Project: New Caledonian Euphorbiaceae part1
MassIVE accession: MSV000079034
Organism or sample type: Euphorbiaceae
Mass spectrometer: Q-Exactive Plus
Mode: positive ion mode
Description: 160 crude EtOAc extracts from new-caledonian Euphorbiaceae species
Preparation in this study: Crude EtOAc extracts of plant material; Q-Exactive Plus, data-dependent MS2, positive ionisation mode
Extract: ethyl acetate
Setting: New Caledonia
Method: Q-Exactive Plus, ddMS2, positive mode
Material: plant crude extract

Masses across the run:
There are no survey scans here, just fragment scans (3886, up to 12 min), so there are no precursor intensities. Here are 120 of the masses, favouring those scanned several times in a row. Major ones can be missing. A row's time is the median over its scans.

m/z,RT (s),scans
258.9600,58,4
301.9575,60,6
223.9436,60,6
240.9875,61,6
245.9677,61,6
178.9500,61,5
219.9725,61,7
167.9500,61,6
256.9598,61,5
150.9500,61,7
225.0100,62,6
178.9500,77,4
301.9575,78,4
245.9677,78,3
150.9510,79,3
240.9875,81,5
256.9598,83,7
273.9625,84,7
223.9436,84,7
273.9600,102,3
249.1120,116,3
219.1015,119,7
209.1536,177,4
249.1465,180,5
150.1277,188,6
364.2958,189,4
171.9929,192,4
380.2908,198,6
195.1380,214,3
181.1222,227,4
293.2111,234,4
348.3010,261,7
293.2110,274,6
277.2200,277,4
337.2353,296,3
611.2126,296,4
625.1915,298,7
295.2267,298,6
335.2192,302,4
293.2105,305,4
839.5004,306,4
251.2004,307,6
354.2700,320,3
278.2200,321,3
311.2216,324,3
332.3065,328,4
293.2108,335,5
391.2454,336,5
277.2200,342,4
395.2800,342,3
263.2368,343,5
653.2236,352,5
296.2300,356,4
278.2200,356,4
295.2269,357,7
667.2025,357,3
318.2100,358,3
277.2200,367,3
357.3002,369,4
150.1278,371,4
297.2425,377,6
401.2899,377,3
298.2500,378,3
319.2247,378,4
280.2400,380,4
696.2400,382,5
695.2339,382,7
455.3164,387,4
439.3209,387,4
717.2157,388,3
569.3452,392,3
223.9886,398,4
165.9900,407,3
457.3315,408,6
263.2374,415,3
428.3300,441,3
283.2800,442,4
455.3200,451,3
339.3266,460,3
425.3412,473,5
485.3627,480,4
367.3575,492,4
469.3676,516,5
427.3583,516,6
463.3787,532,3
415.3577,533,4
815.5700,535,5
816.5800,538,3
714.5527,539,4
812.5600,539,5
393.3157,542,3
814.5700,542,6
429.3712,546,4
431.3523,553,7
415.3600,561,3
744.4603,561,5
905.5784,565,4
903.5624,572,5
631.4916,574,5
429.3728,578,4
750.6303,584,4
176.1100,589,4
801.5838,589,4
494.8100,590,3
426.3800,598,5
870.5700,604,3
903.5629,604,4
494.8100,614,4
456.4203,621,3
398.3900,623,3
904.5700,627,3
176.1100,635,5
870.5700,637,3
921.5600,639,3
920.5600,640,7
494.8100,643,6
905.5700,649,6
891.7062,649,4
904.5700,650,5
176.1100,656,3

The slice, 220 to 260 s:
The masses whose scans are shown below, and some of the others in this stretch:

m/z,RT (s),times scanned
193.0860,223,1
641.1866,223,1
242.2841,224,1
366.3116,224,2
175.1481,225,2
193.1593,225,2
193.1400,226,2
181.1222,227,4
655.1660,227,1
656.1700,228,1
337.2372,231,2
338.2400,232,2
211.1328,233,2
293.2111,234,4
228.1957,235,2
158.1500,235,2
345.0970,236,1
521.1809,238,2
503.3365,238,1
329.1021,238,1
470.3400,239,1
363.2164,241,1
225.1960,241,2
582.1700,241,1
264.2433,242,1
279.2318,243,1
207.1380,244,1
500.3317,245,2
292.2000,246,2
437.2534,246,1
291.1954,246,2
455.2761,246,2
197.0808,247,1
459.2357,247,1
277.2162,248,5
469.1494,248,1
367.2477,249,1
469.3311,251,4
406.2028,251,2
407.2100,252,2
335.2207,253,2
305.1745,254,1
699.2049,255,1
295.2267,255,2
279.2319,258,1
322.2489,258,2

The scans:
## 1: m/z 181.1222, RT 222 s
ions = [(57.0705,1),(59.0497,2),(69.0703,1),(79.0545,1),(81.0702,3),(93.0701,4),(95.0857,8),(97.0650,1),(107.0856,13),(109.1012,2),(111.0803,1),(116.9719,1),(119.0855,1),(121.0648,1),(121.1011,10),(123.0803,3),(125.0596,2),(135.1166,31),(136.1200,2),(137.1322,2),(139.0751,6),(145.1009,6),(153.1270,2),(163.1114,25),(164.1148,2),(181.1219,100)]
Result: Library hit: Dihydroactinidiolide; C11H16O2; [M+H]+; CC1(C)CCCC2(C)OC(=O)C=C12. Regioisomers cannot be ruled out by MS2.
Peak assignments: 181.1219: C11H17O2+ (precursor) | 163.1114: C11H15O+ | 153.1270: C10H17O+ | 145.1009: C11H13+ | 139.0751: C8H11O2+ | 137.1322: C10H17+ | 125.0596: C7H9O2+ | 123.0803: C8H11O+ | 121.0648: C8H9O+ | 119.0855: C9H11+ | 109.1012: C8H13+ | 107.0856: C8H11+ | 97.0650: C6H9O+ | 95.0857: C7H11+ | 93.0701: C7H9+ | 81.0702: C6H9+ | 79.0545: C6H7+ | 69.0703: C5H9+ | 59.0497: C3H7O+ | 57.0705: C4H9+

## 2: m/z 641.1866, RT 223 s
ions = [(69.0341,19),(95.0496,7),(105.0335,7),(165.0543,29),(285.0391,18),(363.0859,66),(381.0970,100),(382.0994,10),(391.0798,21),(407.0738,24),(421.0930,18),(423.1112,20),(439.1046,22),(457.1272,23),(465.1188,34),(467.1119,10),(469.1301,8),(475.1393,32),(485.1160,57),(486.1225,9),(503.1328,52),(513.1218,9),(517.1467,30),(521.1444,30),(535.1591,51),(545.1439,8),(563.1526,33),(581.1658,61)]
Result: Fragments with one fitting formula: 95.0496 C6H7O+, 69.0341 C4H5O+. No formula scored well. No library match.

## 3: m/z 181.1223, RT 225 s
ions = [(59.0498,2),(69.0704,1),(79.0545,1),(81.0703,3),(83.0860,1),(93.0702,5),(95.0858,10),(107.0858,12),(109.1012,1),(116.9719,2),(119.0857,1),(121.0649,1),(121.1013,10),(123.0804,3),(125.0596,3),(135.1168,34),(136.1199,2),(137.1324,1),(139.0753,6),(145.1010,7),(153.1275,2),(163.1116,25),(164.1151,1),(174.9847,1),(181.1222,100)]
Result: Neutral formula C11H16O2 ([M+H]+); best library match Dihydroactinidiolide, SMILES CC1(C)CCCC2(C)OC(=O)C=C12.
Peak assignments: 181.1222: C11H17O2+ (precursor) | 163.1116: C11H15O+ | 153.1275: C10H17O+ | 145.1010: C11H13+ | 139.0753: C8H11O2+ | 137.1324: C10H17+ | 125.0596: C7H9O2+ | 123.0804: C8H11O+ | 121.0649: C8H9O+ | 119.0857: C9H11+ | 109.1012: C8H13+ | 107.0858: C8H11+ | 95.0858: C7H11+ | 93.0702: C7H9+ | 83.0860: C6H11+ | 81.0703: C6H9+ | 79.0545: C6H7+ | 69.0704: C5H9+ | 59.0498: C3H7O+

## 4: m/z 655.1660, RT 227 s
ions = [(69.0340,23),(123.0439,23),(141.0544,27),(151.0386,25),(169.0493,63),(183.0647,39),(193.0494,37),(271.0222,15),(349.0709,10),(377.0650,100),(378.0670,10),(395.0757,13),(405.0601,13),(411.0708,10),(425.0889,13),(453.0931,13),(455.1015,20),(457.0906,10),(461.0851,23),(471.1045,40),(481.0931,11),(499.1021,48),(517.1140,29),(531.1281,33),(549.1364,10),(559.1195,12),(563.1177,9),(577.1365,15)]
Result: Fragments with one fitting formula: 69.0340 C4H5O+. No formula scored well. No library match.

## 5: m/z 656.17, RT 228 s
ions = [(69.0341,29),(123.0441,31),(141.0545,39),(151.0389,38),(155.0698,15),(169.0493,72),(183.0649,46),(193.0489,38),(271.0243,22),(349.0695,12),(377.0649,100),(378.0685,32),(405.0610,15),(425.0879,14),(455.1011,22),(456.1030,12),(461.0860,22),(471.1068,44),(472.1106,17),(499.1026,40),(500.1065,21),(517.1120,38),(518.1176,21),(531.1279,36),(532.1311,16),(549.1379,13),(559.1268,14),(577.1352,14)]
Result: Ion formula probably C32H31O15+. What was isolated is the M+1 isotope of that ion. (p = 0.77)

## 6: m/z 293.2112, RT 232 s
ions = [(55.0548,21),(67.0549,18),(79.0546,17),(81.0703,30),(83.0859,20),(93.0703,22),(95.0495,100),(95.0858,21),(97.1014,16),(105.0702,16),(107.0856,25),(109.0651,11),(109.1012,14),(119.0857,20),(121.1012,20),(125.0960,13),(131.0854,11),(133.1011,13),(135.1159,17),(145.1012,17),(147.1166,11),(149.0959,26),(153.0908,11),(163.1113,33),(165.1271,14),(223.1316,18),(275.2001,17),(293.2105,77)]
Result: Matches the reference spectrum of FA 18:3;O2: C18H30O4, ion [M+H-H2O]+.
Peak assignments: 293.2105: C18H29O3+ (precursor) | 275.2001: C18H27O2+ | 165.1271: C11H17O+ | 163.1113: C11H15O+ | 153.0908: C9H13O2+ | 149.0959: C10H13O+ | 145.1012: C11H13+ | 131.0854: C10H11+ | 125.0960: C8H13O+ | 119.0857: C9H11+ | 109.1012: C8H13+ | 109.0651: C7H9O+ | 107.0856: C8H11+ | 105.0702: C8H9+ | 97.1014: C7H13+ | 95.0858: C7H11+ | 95.0495: C6H7O+ | 93.0703: C7H9+ | 83.0859: C6H11+ | 81.0703: C6H9+ | 79.0546: C6H7+ | 67.0549: C5H7+ | 55.0548: C4H7+

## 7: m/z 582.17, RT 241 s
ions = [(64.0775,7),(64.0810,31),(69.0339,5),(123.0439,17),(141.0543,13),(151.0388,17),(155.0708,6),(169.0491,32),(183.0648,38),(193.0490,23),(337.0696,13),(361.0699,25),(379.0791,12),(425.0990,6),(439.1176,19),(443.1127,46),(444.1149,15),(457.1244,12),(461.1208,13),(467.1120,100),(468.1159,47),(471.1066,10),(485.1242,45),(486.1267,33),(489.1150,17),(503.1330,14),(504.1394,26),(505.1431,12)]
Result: Ion C30H29O12+, likely [M+H]+ of C30H28O12; structure open. What was isolated is the M+1 isotope of that ion. (p = 0.73)

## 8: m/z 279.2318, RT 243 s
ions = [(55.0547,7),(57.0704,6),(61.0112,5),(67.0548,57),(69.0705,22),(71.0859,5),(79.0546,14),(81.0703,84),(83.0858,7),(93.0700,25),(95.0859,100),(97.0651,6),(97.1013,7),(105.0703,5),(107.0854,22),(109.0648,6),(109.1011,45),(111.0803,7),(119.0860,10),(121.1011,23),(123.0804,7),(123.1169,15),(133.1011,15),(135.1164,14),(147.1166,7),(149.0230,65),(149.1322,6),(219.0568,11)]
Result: [M+H-H2O]+ of FA 18:2;O, C18H32O3; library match, given at the level the spectrum supports.
Peak assignments: 149.1322: C11H17+ | 123.0804: C8H11O+ | 119.0860: C9H11+ | 111.0803: C7H11O+ | 109.1011: C8H13+ | 107.0854: C8H11+ | 105.0703: C8H9+ | 97.1013: C7H13+ | 97.0651: C6H9O+ | 95.0859: C7H11+ | 93.0700: C7H9+ | 83.0858: C6H11+ | 81.0703: C6H9+ | 79.0546: C6H7+ | 71.0859: C5H11+ | 69.0705: C5H9+ | 67.0548: C5H7+ | 57.0704: C4H9+ | 55.0547: C4H7+

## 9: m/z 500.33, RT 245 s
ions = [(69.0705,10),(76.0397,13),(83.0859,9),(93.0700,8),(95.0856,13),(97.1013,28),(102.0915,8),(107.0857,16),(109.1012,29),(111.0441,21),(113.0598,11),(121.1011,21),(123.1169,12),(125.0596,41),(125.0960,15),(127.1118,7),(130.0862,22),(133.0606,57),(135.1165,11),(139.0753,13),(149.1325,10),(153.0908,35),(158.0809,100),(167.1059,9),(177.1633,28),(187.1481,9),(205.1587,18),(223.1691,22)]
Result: Fragments with one fitting formula: 149.1325 C11H17+, 127.1118 C8H15O+, 113.0598 C6H9O2+, 111.0441 C6H7O2+, 109.1012 C8H13+, 107.0857 C8H11+, 102.0915 C5H12NO+, 97.1013 C7H13+, 95.0856 C7H11+, 93.0700 C7H9+, 83.0859 C6H11+, 76.0397 C2H6NO2+, 69.0705 C5H9+. No formula scored well. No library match.

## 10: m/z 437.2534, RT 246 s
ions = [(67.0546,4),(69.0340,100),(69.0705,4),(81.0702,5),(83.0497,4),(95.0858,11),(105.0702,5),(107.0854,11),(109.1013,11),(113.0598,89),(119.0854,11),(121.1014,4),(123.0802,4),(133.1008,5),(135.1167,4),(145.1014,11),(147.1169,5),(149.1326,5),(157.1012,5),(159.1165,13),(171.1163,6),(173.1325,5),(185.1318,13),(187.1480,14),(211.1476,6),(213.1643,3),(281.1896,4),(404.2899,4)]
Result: Fragments with one fitting formula: 173.1325 C13H17+, 171.1163 C13H15+, 159.1165 C12H15+, 157.1012 C12H13+, 149.1326 C11H17+, 145.1014 C11H13+, 119.0854 C9H11+, 113.0598 C6H9O2+, 109.1013 C8H13+, 107.0854 C8H11+, 105.0702 C8H9+, 95.0858 C7H11+, 81.0702 C6H9+, 69.0340 C4H5O+. No formula scored well. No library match.

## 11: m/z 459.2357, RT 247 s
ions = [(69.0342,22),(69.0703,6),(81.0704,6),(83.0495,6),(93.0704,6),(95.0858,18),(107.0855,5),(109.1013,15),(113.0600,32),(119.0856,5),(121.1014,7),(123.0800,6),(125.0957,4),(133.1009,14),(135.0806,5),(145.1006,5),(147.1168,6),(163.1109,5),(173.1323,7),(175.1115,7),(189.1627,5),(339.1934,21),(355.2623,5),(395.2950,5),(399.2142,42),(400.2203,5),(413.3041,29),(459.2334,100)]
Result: Fragments with one fitting formula: 173.1323 C13H17+, 135.0806 C9H11O+, 119.0856 C9H11+, 113.0600 C6H9O2+, 109.1013 C8H13+, 107.0855 C8H11+, 95.0858 C7H11+, 93.0704 C7H9+, 83.0495 C5H7O+, 81.0704 C6H9+, 69.0703 C5H9+, 69.0342 C4H5O+. No formula scored well. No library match.

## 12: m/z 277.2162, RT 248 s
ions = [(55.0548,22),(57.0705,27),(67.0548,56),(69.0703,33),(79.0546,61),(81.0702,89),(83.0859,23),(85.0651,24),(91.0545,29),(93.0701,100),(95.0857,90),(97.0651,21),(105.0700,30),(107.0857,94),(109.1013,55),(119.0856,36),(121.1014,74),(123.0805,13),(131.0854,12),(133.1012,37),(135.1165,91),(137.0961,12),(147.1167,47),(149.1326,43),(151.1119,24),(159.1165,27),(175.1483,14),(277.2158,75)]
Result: [M+H-H2O]+ of FA 18:3;O, C18H30O3; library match, given at the level the spectrum supports.
Peak assignments: 277.2158: C18H29O2+ (precursor) | 175.1483: C13H19+ | 159.1165: C12H15+ | 149.1326: C11H17+ | 137.0961: C9H13O+ | 131.0854: C10H11+ | 119.0856: C9H11+ | 109.1013: C8H13+ | 107.0857: C8H11+ | 105.0700: C8H9+ | 97.0651: C6H9O+ | 95.0857: C7H11+ | 93.0701: C7H9+ | 91.0545: C7H7+ | 85.0651: C5H9O+ | 83.0859: C6H11+ | 81.0702: C6H9+ | 79.0546: C6H7+ | 69.0703: C5H9+ | 67.0548: C5H7+ | 57.0705: C4H9+ | 55.0548: C4H7+

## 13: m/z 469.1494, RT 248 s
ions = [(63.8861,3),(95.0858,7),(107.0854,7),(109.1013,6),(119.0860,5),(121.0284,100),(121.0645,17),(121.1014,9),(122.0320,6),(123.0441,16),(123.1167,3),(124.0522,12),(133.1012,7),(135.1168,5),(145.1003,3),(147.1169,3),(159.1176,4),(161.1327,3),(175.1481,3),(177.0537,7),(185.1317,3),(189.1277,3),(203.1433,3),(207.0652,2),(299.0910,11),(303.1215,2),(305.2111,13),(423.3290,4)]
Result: Fragments with one fitting formula: 123.0441 C7H7O2+, 109.1013 C8H13+, 107.0854 C8H11+, 95.0858 C7H11+. No formula scored well. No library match.

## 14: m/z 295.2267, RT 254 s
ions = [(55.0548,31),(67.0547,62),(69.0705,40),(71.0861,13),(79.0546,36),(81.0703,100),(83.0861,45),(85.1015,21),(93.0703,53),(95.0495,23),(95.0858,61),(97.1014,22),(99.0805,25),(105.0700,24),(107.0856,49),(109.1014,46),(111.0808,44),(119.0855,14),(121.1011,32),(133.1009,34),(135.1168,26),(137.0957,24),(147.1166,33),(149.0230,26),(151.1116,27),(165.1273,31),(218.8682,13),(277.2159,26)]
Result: Lipid FA 18:3;O (C18H30O3, [M+H]+), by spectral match.
Peak assignments: 277.2159: C18H29O2+ | 165.1273: C11H17O+ | 151.1116: C10H15O+ | 137.0957: C9H13O+ | 119.0855: C9H11+ | 109.1014: C8H13+ | 107.0856: C8H11+ | 105.0700: C8H9+ | 99.0805: C6H11O+ | 97.1014: C7H13+ | 95.0858: C7H11+ | 95.0495: C6H7O+ | 93.0703: C7H9+ | 85.1015: C6H13+ | 83.0861: C6H11+ | 81.0703: C6H9+ | 79.0546: C6H7+ | 71.0861: C5H11+ | 69.0705: C5H9+ | 67.0547: C5H7+ | 55.0548: C4H7+

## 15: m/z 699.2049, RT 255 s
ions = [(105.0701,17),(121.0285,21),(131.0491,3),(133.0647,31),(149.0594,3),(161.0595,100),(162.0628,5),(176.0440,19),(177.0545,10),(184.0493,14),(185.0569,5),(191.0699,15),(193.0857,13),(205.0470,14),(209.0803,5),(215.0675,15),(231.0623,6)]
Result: Fragments with one fitting formula: 105.0701 C8H9+. No formula scored well. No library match.

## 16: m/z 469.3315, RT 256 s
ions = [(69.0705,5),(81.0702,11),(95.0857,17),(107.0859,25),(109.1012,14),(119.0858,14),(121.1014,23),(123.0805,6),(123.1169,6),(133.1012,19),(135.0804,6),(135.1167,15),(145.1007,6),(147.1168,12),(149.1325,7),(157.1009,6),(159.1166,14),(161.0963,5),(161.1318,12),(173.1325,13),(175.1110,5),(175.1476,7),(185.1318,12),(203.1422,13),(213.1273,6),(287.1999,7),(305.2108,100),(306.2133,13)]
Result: Formula only (level 4): C30H44O4, [M+H]+.
Peak assignments: 305.2108: C19H29O3+ | 287.1999: C19H27O2+ | 213.1273: C15H17O+ | 185.1318: C14H17+ | 175.1476: C13H19+ | 173.1325: C13H17+ | 161.1318: C12H17+ | 161.0963: C11H13O+ | 159.1166: C12H15+ | 157.1009: C12H13+ | 149.1325: C11H17+ | 145.1007: C11H13+ | 135.0804: C9H11O+ | 123.0805: C8H11O+ | 119.0858: C9H11+ | 109.1012: C8H13+ | 107.0859: C8H11+ | 95.0857: C7H11+ | 81.0702: C6H9+ | 69.0705: C5H9+

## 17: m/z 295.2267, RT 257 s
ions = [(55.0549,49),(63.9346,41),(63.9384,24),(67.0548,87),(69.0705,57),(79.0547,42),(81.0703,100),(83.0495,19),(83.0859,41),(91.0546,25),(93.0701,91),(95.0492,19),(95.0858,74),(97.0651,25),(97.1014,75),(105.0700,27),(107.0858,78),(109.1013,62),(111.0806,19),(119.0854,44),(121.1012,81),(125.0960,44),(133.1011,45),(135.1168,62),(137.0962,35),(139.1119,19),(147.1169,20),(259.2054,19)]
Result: C18H30O3, seen as [M+H]+: FA 18:3;O.
Peak assignments: 137.0962: C9H13O+ | 125.0960: C8H13O+ | 119.0854: C9H11+ | 109.1013: C8H13+ | 107.0858: C8H11+ | 105.0700: C8H9+ | 97.1014: C7H13+ | 97.0651: C6H9O+ | 95.0858: C7H11+ | 95.0492: C6H7O+ | 93.0701: C7H9+ | 91.0546: C7H7+ | 83.0859: C6H11+ | 83.0495: C5H7O+ | 81.0703: C6H9+ | 79.0547: C6H7+ | 69.0705: C5H9+ | 67.0548: C5H7+ | 55.0549: C4H7+

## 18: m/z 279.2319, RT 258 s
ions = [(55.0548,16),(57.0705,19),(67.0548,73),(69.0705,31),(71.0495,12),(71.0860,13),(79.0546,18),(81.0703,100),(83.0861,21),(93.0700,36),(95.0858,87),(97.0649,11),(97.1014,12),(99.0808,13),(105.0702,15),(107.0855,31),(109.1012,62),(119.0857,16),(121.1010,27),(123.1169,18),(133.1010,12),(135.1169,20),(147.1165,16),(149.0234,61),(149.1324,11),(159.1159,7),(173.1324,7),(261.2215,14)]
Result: [M+H-H2O]+ of FA 18:2;O, C18H32O3; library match, given at the level the spectrum supports.
Peak assignments: 261.2215: C18H29O+ | 149.1324: C11H17+ | 119.0857: C9H11+ | 109.1012: C8H13+ | 107.0855: C8H11+ | 105.0702: C8H9+ | 99.0808: C6H11O+ | 97.1014: C7H13+ | 97.0649: C6H9O+ | 95.0858: C7H11+ | 93.0700: C7H9+ | 83.0861: C6H11+ | 81.0703: C6H9+ | 79.0546: C6H7+ | 71.0860: C5H11+ | 71.0495: C4H7O+ | 69.0705: C5H9+ | 67.0548: C5H7+ | 57.0705: C4H9+ | 55.0548: C4H7+

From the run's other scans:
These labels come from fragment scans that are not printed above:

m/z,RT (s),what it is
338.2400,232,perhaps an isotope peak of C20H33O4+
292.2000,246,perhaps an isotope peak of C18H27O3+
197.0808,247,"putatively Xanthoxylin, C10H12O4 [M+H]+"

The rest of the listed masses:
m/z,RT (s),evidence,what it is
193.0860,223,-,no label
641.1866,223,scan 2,no label
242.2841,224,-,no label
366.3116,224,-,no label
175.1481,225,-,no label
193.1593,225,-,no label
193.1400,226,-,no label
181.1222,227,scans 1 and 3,"putatively Dihydroactinidiolide, C11H16O2 [M+H]+"
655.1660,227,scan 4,no label
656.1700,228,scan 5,perhaps an isotope peak of C32H31O15+
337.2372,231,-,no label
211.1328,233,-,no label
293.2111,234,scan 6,"putatively FA 18:3;O2, C18H30O4 [M+H-H2O]+"
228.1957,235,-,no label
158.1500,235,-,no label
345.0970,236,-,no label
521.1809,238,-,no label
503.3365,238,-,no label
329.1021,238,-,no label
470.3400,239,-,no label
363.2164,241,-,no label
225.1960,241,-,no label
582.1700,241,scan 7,perhaps an isotope peak of C30H29O12+
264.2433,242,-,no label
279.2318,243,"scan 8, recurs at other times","putatively FA 18:2;O, C18H32O3 [M+H-H2O]+ (perhaps background, or a peak's tail)"
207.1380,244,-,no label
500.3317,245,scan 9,no label
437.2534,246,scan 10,no label
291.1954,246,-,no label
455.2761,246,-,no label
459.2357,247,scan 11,no label
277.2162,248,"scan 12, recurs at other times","putatively FA 18:3;O, C18H30O3 [M+H-H2O]+ (perhaps background, or a peak's tail)"
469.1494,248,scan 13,no label
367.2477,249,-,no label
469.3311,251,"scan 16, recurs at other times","probably C30H44O4 [M+H]+ (perhaps background, or a peak's tail)"
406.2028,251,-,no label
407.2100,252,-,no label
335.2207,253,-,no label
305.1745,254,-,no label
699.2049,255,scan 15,no label
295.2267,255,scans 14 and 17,"putatively FA 18:3;O, C18H30O3 [M+H]+"
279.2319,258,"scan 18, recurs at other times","putatively FA 18:2;O, C18H32O3 [M+H-H2O]+ (perhaps background, or a peak's tail)"
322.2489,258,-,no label